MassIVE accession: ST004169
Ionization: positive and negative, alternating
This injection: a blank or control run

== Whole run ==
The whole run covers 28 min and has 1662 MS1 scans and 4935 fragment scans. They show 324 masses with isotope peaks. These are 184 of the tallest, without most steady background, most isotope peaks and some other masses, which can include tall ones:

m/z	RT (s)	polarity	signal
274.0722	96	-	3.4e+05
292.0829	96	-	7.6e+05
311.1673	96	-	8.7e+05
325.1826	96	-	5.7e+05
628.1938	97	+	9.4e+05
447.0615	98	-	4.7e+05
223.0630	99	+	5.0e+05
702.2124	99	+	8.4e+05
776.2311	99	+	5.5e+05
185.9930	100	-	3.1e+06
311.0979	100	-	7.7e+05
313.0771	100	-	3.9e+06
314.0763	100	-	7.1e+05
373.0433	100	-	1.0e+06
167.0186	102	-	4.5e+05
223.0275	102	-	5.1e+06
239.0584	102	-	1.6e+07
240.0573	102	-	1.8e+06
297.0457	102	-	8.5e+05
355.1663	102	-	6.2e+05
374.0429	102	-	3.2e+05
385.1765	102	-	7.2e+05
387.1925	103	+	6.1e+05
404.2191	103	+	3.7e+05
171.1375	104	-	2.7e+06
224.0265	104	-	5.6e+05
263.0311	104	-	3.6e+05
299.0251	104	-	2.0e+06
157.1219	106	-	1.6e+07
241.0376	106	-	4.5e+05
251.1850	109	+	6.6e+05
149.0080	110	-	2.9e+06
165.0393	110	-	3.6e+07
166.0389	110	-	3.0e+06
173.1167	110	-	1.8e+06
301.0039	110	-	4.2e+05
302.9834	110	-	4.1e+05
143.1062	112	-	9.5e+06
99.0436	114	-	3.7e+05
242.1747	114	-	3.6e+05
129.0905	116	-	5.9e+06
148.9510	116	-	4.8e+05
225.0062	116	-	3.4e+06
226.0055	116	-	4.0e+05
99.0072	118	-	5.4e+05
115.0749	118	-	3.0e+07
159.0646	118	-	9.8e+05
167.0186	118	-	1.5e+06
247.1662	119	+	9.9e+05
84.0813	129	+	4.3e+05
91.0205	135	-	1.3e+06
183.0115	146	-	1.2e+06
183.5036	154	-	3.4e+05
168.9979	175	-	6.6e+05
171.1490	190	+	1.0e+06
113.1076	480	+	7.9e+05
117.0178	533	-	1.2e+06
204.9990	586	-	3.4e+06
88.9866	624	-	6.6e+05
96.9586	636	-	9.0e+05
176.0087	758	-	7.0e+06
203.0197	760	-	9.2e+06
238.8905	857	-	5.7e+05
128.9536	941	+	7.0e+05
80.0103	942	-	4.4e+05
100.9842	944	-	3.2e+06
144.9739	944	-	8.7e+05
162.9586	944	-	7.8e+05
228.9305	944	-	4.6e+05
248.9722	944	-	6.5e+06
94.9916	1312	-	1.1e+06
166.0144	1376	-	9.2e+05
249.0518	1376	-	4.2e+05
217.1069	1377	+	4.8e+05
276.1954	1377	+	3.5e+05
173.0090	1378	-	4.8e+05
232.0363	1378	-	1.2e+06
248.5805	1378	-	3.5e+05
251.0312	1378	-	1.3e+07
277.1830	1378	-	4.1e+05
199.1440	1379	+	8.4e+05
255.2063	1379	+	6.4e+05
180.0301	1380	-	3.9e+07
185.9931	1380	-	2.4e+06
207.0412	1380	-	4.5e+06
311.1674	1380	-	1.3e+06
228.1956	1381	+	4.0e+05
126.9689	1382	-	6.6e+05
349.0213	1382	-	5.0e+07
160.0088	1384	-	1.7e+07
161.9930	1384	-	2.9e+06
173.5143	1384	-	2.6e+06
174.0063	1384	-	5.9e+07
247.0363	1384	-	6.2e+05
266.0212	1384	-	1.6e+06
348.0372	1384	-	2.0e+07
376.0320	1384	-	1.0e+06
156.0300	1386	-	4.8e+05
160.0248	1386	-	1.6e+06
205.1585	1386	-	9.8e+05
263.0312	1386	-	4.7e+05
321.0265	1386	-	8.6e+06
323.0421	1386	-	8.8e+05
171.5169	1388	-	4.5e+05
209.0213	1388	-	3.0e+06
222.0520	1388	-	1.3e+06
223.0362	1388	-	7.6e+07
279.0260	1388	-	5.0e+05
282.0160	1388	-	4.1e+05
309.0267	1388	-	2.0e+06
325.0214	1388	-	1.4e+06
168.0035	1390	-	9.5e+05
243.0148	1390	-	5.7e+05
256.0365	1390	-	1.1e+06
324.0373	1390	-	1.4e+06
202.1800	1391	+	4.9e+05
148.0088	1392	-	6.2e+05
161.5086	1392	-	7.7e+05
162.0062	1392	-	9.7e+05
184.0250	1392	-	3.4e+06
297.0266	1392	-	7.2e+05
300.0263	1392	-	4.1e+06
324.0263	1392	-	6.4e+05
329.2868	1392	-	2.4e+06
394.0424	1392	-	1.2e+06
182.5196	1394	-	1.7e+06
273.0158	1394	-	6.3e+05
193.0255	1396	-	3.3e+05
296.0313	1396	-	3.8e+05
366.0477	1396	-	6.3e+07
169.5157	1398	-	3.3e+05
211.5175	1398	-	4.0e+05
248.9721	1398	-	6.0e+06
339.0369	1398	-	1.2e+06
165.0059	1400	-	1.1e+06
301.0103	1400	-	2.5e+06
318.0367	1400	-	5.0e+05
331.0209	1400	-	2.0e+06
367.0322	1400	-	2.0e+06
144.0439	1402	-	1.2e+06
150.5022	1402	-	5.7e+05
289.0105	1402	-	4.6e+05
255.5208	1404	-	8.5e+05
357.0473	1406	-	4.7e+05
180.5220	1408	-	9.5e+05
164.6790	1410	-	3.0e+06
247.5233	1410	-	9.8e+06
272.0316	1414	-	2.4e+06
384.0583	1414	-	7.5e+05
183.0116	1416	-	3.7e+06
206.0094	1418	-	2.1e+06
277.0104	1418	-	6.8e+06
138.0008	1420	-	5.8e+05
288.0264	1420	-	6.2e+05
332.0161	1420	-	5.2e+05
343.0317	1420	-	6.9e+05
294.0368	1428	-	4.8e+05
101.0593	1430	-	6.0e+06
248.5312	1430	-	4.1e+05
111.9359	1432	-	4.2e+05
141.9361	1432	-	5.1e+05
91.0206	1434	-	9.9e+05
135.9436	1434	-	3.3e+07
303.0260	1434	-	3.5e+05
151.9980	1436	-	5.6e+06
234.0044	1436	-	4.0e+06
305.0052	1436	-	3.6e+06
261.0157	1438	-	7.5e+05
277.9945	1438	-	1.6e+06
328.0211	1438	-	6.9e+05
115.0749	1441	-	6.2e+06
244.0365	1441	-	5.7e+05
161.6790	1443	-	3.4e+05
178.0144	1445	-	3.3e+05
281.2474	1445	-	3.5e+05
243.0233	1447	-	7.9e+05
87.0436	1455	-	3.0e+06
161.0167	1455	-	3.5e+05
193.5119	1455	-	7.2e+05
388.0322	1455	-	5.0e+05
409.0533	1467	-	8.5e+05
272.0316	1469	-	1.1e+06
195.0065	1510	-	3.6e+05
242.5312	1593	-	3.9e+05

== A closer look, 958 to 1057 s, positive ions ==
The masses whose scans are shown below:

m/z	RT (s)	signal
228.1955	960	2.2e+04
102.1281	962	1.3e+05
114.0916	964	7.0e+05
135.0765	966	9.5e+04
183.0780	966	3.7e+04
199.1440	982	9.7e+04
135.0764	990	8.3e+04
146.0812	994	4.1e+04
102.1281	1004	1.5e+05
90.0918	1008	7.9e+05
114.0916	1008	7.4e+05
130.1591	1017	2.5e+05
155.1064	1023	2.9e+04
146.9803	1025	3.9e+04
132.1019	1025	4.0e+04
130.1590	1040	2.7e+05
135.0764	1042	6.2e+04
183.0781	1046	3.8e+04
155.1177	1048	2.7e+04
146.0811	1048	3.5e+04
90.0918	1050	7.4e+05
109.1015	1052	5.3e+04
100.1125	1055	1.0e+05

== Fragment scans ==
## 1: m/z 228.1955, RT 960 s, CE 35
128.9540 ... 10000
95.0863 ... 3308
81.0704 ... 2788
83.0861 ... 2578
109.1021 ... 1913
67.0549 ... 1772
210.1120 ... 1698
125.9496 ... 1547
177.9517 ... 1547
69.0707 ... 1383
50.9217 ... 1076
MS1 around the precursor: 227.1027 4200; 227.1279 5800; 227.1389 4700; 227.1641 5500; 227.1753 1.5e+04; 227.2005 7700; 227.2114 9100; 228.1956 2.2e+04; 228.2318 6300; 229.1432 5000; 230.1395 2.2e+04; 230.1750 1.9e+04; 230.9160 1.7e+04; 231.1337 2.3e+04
Tentative composition C13H26NO2+.

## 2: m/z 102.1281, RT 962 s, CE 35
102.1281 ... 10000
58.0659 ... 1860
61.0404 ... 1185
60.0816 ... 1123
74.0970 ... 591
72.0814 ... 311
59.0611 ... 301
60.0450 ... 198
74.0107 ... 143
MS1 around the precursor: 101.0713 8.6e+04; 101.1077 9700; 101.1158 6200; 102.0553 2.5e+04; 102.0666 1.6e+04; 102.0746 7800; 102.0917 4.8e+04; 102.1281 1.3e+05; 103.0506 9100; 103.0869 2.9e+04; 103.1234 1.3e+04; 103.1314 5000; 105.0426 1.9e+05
The ion is C6H16N+. (p = 0.92). Likely class: Organonitrogen compounds.
Annotated peaks: 58.0659 C3H8N+ (loss of C3H8); 60.0816 C3H10N+ (loss of C3H6); 72.0814 C4H10N+ (loss of C2H6); 74.0970 C4H12N+ (loss of C2H4); 102.1281 C6H16N+ (precursor)

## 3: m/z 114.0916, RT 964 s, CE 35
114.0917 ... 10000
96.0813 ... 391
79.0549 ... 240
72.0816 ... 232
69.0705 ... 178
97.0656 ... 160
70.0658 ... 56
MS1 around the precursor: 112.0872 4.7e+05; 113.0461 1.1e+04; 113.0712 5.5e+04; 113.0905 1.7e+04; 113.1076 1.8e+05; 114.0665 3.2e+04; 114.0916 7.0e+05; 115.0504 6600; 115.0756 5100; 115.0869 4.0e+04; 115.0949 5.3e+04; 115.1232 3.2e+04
[M+H]+ of C6H11NO, probably Caprolactam, OC1=NCCCCC1. (p = 0.71).
Chance of each structure for C6H11NO [M+H]+: 0.71 Caprolactam, OC1=NCCCCC1; 0.29 not listed
Annotated peaks: 69.0705 C5H9+ (loss of CH3NO); 70.0658 C4H8N+ (loss of C2H4O); 72.0816 C4H10N+ (loss of C2H2O); 79.0549 C6H7+ (loss of H2O + NH3); 96.0813 C6H10N+ (loss of H2O); 97.0656 C6H9O+ (loss of NH3); 114.0917 C6H12NO+ (precursor)

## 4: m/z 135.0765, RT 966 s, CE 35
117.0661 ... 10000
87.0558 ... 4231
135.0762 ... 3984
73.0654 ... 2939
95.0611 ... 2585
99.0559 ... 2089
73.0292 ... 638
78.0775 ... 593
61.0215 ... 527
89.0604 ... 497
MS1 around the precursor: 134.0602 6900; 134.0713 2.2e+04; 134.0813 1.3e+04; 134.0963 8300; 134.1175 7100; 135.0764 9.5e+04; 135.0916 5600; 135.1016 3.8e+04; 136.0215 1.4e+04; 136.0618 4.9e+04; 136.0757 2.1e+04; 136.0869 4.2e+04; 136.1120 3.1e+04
Ion C4H11N2O3+, likely [M+H]+ of C4H10N2O3; structure open. (p = 0.71).
Annotated peaks: 73.0292 C3H5O2+ (loss of CH6N2O); 87.0558 C3H7N2O+ (loss of CH4O2); 99.0559 C4H7N2O+ (loss of 2 H2O); 117.0661 C4H9N2O2+ (loss of H2O); 135.0762 C4H11N2O3+ (precursor)

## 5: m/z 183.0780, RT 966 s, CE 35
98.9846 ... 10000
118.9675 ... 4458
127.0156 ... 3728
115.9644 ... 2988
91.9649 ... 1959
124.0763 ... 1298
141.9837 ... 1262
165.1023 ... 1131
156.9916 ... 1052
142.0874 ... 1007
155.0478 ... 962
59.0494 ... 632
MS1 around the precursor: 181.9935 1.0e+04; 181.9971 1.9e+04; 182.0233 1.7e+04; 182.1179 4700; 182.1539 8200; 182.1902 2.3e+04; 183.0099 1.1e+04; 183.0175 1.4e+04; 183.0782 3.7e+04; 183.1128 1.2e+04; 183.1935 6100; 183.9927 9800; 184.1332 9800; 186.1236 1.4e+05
Tentatively Triethyl phosphate, CCOP(=O)(OCC)OCC or a related isomer (C6H15O4P, [M+H]+). The spectrum may be mixed.

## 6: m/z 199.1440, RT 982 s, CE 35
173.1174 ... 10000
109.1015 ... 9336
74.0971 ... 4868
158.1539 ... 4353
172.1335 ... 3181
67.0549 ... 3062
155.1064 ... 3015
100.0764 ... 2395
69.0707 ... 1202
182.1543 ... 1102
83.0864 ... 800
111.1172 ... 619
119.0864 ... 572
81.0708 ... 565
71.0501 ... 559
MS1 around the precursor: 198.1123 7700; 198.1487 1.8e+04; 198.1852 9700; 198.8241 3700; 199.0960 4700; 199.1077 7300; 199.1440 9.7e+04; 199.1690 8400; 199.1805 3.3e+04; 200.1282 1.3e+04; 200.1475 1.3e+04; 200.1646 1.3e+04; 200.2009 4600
The ion is C10H19N2O2+. (p = 0.96).
Annotated peaks: 67.0549 C5H7+; 69.0707 C5H9+; 71.0501 C4H7O+; 74.0971 C4H12N+; 81.0708 C6H9+; 83.0864 C6H11+; 100.0764 C5H10NO+ (loss of C5H9NO); 109.1015 C8H13+ (loss of C2H6N2O2); 111.1172 C8H15+ (loss of C2H4N2O2); 119.0864 C9H11+; 155.1064 C9H15O2+ (loss of CH4N2); 172.1335 C9H18NO2+ (loss of HCN)

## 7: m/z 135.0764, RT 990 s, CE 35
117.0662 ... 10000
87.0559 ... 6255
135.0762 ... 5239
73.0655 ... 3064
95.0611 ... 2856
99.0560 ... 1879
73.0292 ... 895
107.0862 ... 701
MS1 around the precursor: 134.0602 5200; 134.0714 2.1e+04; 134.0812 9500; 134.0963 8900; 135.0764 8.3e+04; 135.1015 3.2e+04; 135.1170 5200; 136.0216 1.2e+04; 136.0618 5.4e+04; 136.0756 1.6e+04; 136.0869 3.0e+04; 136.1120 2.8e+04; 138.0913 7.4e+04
Ion C4H11N2O3+, likely [M+H]+ of C4H10N2O3; structure open. (p = 0.71).
Annotated peaks: 73.0292 C3H5O2+ (loss of CH6N2O); 87.0559 C3H7N2O+ (loss of CH4O2); 99.0560 C4H7N2O+ (loss of 2 H2O); 117.0662 C4H9N2O2+ (loss of H2O); 135.0762 C4H11N2O3+ (precursor)

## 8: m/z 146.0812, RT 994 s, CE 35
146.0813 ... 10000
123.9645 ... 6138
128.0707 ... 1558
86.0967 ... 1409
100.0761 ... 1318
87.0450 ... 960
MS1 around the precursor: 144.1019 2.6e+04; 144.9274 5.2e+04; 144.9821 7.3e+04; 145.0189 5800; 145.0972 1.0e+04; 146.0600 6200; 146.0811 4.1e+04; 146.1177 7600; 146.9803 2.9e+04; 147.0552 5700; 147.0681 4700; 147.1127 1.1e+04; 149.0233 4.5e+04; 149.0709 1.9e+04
Tentative composition C6H12NO3+. The call may need more than this one scan.

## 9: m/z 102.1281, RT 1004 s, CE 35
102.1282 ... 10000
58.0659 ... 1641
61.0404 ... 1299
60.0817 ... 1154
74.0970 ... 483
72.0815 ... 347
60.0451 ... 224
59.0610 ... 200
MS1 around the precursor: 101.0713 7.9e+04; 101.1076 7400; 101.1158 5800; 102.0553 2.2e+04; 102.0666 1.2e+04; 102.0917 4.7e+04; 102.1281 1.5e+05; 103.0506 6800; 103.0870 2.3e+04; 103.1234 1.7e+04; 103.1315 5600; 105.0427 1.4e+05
The ion is C6H16N+. (p = 0.92). Likely class: Organonitrogen compounds.
Annotated peaks: 58.0659 C3H8N+ (loss of C3H8); 60.0817 C3H10N+ (loss of C3H6); 72.0815 C4H10N+ (loss of C2H6); 74.0970 C4H12N+ (loss of C2H4); 102.1282 C6H16N+ (precursor)

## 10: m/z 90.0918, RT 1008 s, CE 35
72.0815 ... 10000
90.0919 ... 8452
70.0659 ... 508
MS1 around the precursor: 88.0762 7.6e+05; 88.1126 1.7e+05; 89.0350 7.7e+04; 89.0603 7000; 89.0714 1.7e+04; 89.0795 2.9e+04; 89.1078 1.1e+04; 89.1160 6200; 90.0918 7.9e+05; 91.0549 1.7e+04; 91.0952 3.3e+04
Tentatively Dimethylethanolamine, CN(C)CCO or a related isomer (C4H11NO, [M+H]+). (p = 0.52). Likely class: Organonitrogen compounds.
Chance of each structure for C4H11NO [M+H]+: 0.45 Dimethylethanolamine, CN(C)CCO; 0.55 not listed
Annotated peaks: 72.0815 C4H10N+ (loss of H2O); 90.0919 C4H12NO+ (precursor)

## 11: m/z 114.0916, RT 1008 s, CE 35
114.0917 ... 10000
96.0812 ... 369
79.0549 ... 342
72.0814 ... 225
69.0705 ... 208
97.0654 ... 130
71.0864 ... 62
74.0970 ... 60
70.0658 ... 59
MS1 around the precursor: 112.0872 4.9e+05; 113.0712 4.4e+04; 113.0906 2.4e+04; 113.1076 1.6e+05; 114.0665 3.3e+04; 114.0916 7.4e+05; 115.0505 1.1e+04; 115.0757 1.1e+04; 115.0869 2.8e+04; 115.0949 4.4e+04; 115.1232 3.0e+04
[M+H]+ of C6H11NO, probably Caprolactam, OC1=NCCCCC1. (p = 0.70).
Chance of each structure for C6H11NO [M+H]+: 0.70 Caprolactam, OC1=NCCCCC1; 0.30 not listed
Annotated peaks: 69.0705 C5H9+ (loss of CH3NO); 70.0658 C4H8N+ (loss of C2H4O); 71.0864 C5H11+ (loss of HNCO); 72.0814 C4H10N+ (loss of C2H2O); 79.0549 C6H7+ (loss of H2O + NH3); 96.0812 C6H10N+ (loss of H2O); 97.0654 C6H9O+ (loss of NH3); 114.0917 C6H12NO+ (precursor)

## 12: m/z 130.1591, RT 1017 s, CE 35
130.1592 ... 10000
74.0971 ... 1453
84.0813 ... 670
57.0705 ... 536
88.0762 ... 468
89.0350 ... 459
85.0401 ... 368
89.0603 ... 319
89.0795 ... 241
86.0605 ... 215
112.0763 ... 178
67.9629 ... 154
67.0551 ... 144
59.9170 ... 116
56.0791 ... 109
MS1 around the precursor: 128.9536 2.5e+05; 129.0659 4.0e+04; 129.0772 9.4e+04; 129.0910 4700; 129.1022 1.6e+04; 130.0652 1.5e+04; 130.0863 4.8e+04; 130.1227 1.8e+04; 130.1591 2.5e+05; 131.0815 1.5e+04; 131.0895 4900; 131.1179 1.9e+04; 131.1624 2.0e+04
The ion is C8H20N+.

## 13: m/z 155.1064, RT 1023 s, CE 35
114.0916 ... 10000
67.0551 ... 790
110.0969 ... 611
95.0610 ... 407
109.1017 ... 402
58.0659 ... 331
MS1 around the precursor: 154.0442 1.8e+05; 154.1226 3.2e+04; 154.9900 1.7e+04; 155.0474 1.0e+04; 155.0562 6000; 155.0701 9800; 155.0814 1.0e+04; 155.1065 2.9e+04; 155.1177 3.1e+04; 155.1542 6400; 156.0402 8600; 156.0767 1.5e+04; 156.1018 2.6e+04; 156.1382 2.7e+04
The ion is C9H15O2+. Another ion of the same compound would help confirm this. Much of the strong signal is not assigned to this ion. The spectrum may be mixed.

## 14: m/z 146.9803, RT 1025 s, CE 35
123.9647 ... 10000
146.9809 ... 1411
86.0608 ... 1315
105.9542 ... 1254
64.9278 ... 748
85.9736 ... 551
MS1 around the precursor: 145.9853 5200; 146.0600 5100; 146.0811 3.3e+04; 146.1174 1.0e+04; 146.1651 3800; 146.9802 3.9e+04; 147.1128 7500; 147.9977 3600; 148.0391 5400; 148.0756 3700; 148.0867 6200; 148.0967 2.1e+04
Reads as inorganic or metal-containing ion. (p = 0.65)

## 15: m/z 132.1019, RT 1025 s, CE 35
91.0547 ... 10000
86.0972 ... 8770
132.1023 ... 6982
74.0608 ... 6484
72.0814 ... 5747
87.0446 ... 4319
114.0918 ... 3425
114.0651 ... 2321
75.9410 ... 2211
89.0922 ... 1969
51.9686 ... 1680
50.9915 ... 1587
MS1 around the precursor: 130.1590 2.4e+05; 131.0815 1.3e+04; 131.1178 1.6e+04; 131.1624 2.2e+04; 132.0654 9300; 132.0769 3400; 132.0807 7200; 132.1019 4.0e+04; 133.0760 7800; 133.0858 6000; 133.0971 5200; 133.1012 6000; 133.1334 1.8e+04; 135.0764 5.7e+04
The ion is C6H14NO2+. (p = 0.93).
Annotated peaks: 72.0814 C4H10N+ (loss of C2H4O2); 74.0608 C3H8NO+ (loss of C3H6O); 86.0972 C5H12N+ (loss of CH2O2); 87.0446 C4H7O2+ (loss of C2H7N); 114.0918 C6H12NO+ (loss of H2O); 132.1023 C6H14NO2+ (precursor)

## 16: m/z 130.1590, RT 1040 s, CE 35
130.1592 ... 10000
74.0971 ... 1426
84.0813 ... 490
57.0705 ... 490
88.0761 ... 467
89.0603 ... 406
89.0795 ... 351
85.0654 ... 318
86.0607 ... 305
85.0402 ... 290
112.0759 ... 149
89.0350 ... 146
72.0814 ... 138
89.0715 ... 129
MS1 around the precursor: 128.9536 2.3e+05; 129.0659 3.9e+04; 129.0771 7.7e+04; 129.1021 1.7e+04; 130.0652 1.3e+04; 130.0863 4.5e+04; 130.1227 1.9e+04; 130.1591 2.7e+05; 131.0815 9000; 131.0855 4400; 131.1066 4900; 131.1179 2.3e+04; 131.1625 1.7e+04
The ion is C8H20N+.

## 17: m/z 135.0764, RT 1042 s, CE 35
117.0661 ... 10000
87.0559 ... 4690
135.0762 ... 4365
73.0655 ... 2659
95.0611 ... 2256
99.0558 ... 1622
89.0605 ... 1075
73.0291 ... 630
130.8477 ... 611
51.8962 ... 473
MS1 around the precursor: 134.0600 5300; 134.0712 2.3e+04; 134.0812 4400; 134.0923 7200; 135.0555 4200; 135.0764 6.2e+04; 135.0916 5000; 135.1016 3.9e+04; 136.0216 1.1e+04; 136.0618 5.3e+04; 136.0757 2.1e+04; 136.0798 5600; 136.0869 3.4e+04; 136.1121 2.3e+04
Ion C4H11N2O3+, likely [M+H]+ of C4H10N2O3; structure open. (p = 0.71).
Annotated peaks: 73.0291 C3H5O2+ (loss of CH6N2O); 87.0559 C3H7N2O+ (loss of CH4O2); 99.0558 C4H7N2O+ (loss of 2 H2O); 117.0661 C4H9N2O2+ (loss of H2O); 135.0762 C4H11N2O3+ (precursor)

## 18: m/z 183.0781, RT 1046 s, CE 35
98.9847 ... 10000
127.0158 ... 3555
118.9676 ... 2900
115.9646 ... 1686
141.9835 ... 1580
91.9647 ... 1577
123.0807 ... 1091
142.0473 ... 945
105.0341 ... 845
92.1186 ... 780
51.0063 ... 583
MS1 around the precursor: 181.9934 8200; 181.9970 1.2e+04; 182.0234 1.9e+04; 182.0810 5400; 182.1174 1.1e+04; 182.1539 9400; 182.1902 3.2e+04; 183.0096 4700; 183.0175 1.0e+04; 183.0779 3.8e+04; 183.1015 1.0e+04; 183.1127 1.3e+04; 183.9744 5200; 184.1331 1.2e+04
Tentatively Triethyl phosphate, CCOP(=O)(OCC)OCC or a related isomer (C6H15O4P, [M+H]+). (p = 0.64) Likely class: Organic phosphoric acids and derivatives. The spectrum may be mixed.
Chance of each structure for C6H15O4P [M+H]+: 0.37 Triethyl phosphate, CCOP(=O)(OCC)OCC; 0.63 not listed
Annotated peaks: 98.9847 H4O4P+ (loss of C6H12); 127.0158 C2H8O4P+ (loss of C4H8)

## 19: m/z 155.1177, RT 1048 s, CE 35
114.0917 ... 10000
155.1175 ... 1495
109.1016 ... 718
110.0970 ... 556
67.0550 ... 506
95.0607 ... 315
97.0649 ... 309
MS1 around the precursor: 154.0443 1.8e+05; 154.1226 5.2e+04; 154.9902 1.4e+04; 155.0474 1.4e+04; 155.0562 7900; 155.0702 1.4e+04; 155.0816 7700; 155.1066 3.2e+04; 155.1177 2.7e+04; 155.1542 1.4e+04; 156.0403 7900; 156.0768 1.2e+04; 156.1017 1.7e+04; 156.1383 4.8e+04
The ion is C8H15N2O+. (p = 0.99).
Annotated peaks: 67.0550 C5H7+ (loss of C3H8N2O); 110.0970 C7H12N+ (loss of CH3NO); 114.0917 C6H12NO+ (loss of C2H3N); 155.1175 C8H15N2O+ (precursor)

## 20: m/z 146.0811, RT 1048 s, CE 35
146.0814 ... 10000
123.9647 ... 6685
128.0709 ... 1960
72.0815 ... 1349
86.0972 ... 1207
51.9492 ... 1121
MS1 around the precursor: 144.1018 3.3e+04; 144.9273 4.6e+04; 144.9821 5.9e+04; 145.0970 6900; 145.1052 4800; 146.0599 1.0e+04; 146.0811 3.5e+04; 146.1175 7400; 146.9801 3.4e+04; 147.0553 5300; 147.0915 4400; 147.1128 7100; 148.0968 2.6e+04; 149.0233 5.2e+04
Tentative composition C6H12NO3+. A better scan would help confirm this.

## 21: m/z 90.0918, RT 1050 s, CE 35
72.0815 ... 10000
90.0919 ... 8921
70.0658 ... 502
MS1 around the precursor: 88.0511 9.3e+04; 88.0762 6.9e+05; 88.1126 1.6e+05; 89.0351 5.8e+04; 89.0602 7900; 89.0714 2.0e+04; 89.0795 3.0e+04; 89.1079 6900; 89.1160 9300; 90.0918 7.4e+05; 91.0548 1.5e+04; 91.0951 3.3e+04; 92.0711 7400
Tentatively Dimethylethanolamine, CN(C)CCO or a related isomer (C4H11NO, [M+H]+). (p = 0.52). Likely class: Organonitrogen compounds.
Chance of each structure for C4H11NO [M+H]+: 0.45 Dimethylethanolamine, CN(C)CCO; 0.55 not listed
Annotated peaks: 72.0815 C4H10N+ (loss of H2O); 90.0919 C4H12NO+ (precursor)

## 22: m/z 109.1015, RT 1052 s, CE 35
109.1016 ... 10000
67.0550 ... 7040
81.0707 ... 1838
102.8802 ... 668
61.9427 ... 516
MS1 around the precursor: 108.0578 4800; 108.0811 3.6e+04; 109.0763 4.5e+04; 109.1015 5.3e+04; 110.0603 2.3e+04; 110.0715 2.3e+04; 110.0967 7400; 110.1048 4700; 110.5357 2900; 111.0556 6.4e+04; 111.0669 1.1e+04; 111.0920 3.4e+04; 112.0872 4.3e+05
The ion is C8H13+. A better scan would help confirm this. (p = 0.97).
Annotated peaks: 67.0550 C5H7+ (loss of C3H6); 81.0707 C6H9+ (loss of C2H4); 109.1016 C8H13+ (precursor)

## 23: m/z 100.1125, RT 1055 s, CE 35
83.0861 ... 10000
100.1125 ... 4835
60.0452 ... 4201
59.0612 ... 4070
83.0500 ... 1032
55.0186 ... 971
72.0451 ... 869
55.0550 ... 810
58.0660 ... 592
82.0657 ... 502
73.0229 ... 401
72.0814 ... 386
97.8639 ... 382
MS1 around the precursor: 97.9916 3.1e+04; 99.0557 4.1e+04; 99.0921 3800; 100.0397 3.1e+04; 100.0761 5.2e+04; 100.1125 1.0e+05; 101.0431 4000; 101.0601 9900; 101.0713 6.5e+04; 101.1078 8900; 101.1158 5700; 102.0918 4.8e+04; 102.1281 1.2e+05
The ion is C6H14N+. (p = 1.00). Likely class: Organonitrogen compounds.
Annotated peaks: 55.0550 C4H7+ (loss of C2H7N); 58.0660 C3H8N+ (loss of C3H6); 83.0861 C6H11+ (loss of NH3); 100.1125 C6H14N+ (precursor)

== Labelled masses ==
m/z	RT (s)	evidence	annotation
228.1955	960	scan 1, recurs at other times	tentatively C13H26NO2+ (perhaps background, or a peak's tail)
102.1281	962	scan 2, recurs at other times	C6H16N+ (perhaps background, or a peak's tail)
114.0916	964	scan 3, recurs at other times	likely Caprolactam, C6H11NO [M+H]+, usually a lab contaminant (perhaps background, or a peak's tail)
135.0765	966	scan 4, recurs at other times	probably C4H10N2O3 [M+H]+ (perhaps background, or a peak's tail)
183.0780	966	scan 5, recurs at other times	tentatively Triethyl phosphate or an isomer, C6H15O4P [M+H]+ (the spectrum may be mixed), usually a lab contaminant (perhaps background, or a peak's tail)
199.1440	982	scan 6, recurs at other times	C10H19N2O2+ (perhaps background, or a peak's tail)
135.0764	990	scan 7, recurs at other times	probably C4H10N2O3 [M+H]+ (perhaps background, or a peak's tail)
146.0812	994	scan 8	tentatively C6H12NO3+
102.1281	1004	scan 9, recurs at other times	C6H16N+ (perhaps background, or a peak's tail)
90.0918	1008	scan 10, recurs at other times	tentatively Dimethylethanolamine or an isomer, C4H11NO [M+H]+ (perhaps background, or a peak's tail)
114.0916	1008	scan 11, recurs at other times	likely Caprolactam, C6H11NO [M+H]+, usually a lab contaminant (perhaps background, or a peak's tail)
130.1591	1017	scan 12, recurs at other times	probably C8H20N+ (perhaps background, or a peak's tail)
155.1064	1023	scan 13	probably C9H15O2+ (the spectrum may be mixed)
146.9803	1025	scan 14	probably an inorganic or metal-containing ion
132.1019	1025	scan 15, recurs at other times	C6H14NO2+ (perhaps background, or a peak's tail)
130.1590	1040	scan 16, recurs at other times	probably C8H20N+ (perhaps background, or a peak's tail)
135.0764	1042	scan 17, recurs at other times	probably C4H10N2O3 [M+H]+ (perhaps background, or a peak's tail)
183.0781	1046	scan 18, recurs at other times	tentatively Triethyl phosphate or an isomer, C6H15O4P [M+H]+ (the spectrum may be mixed), usually a lab contaminant (perhaps background, or a peak's tail)
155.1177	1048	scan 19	C8H15N2O+
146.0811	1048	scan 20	tentatively C6H12NO3+
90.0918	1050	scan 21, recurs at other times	tentatively Dimethylethanolamine or an isomer, C4H11NO [M+H]+ (perhaps background, or a peak's tail)
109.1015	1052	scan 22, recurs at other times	probably C8H13+ (perhaps background, or a peak's tail)
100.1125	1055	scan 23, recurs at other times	C6H14N+ (perhaps background, or a peak's tail)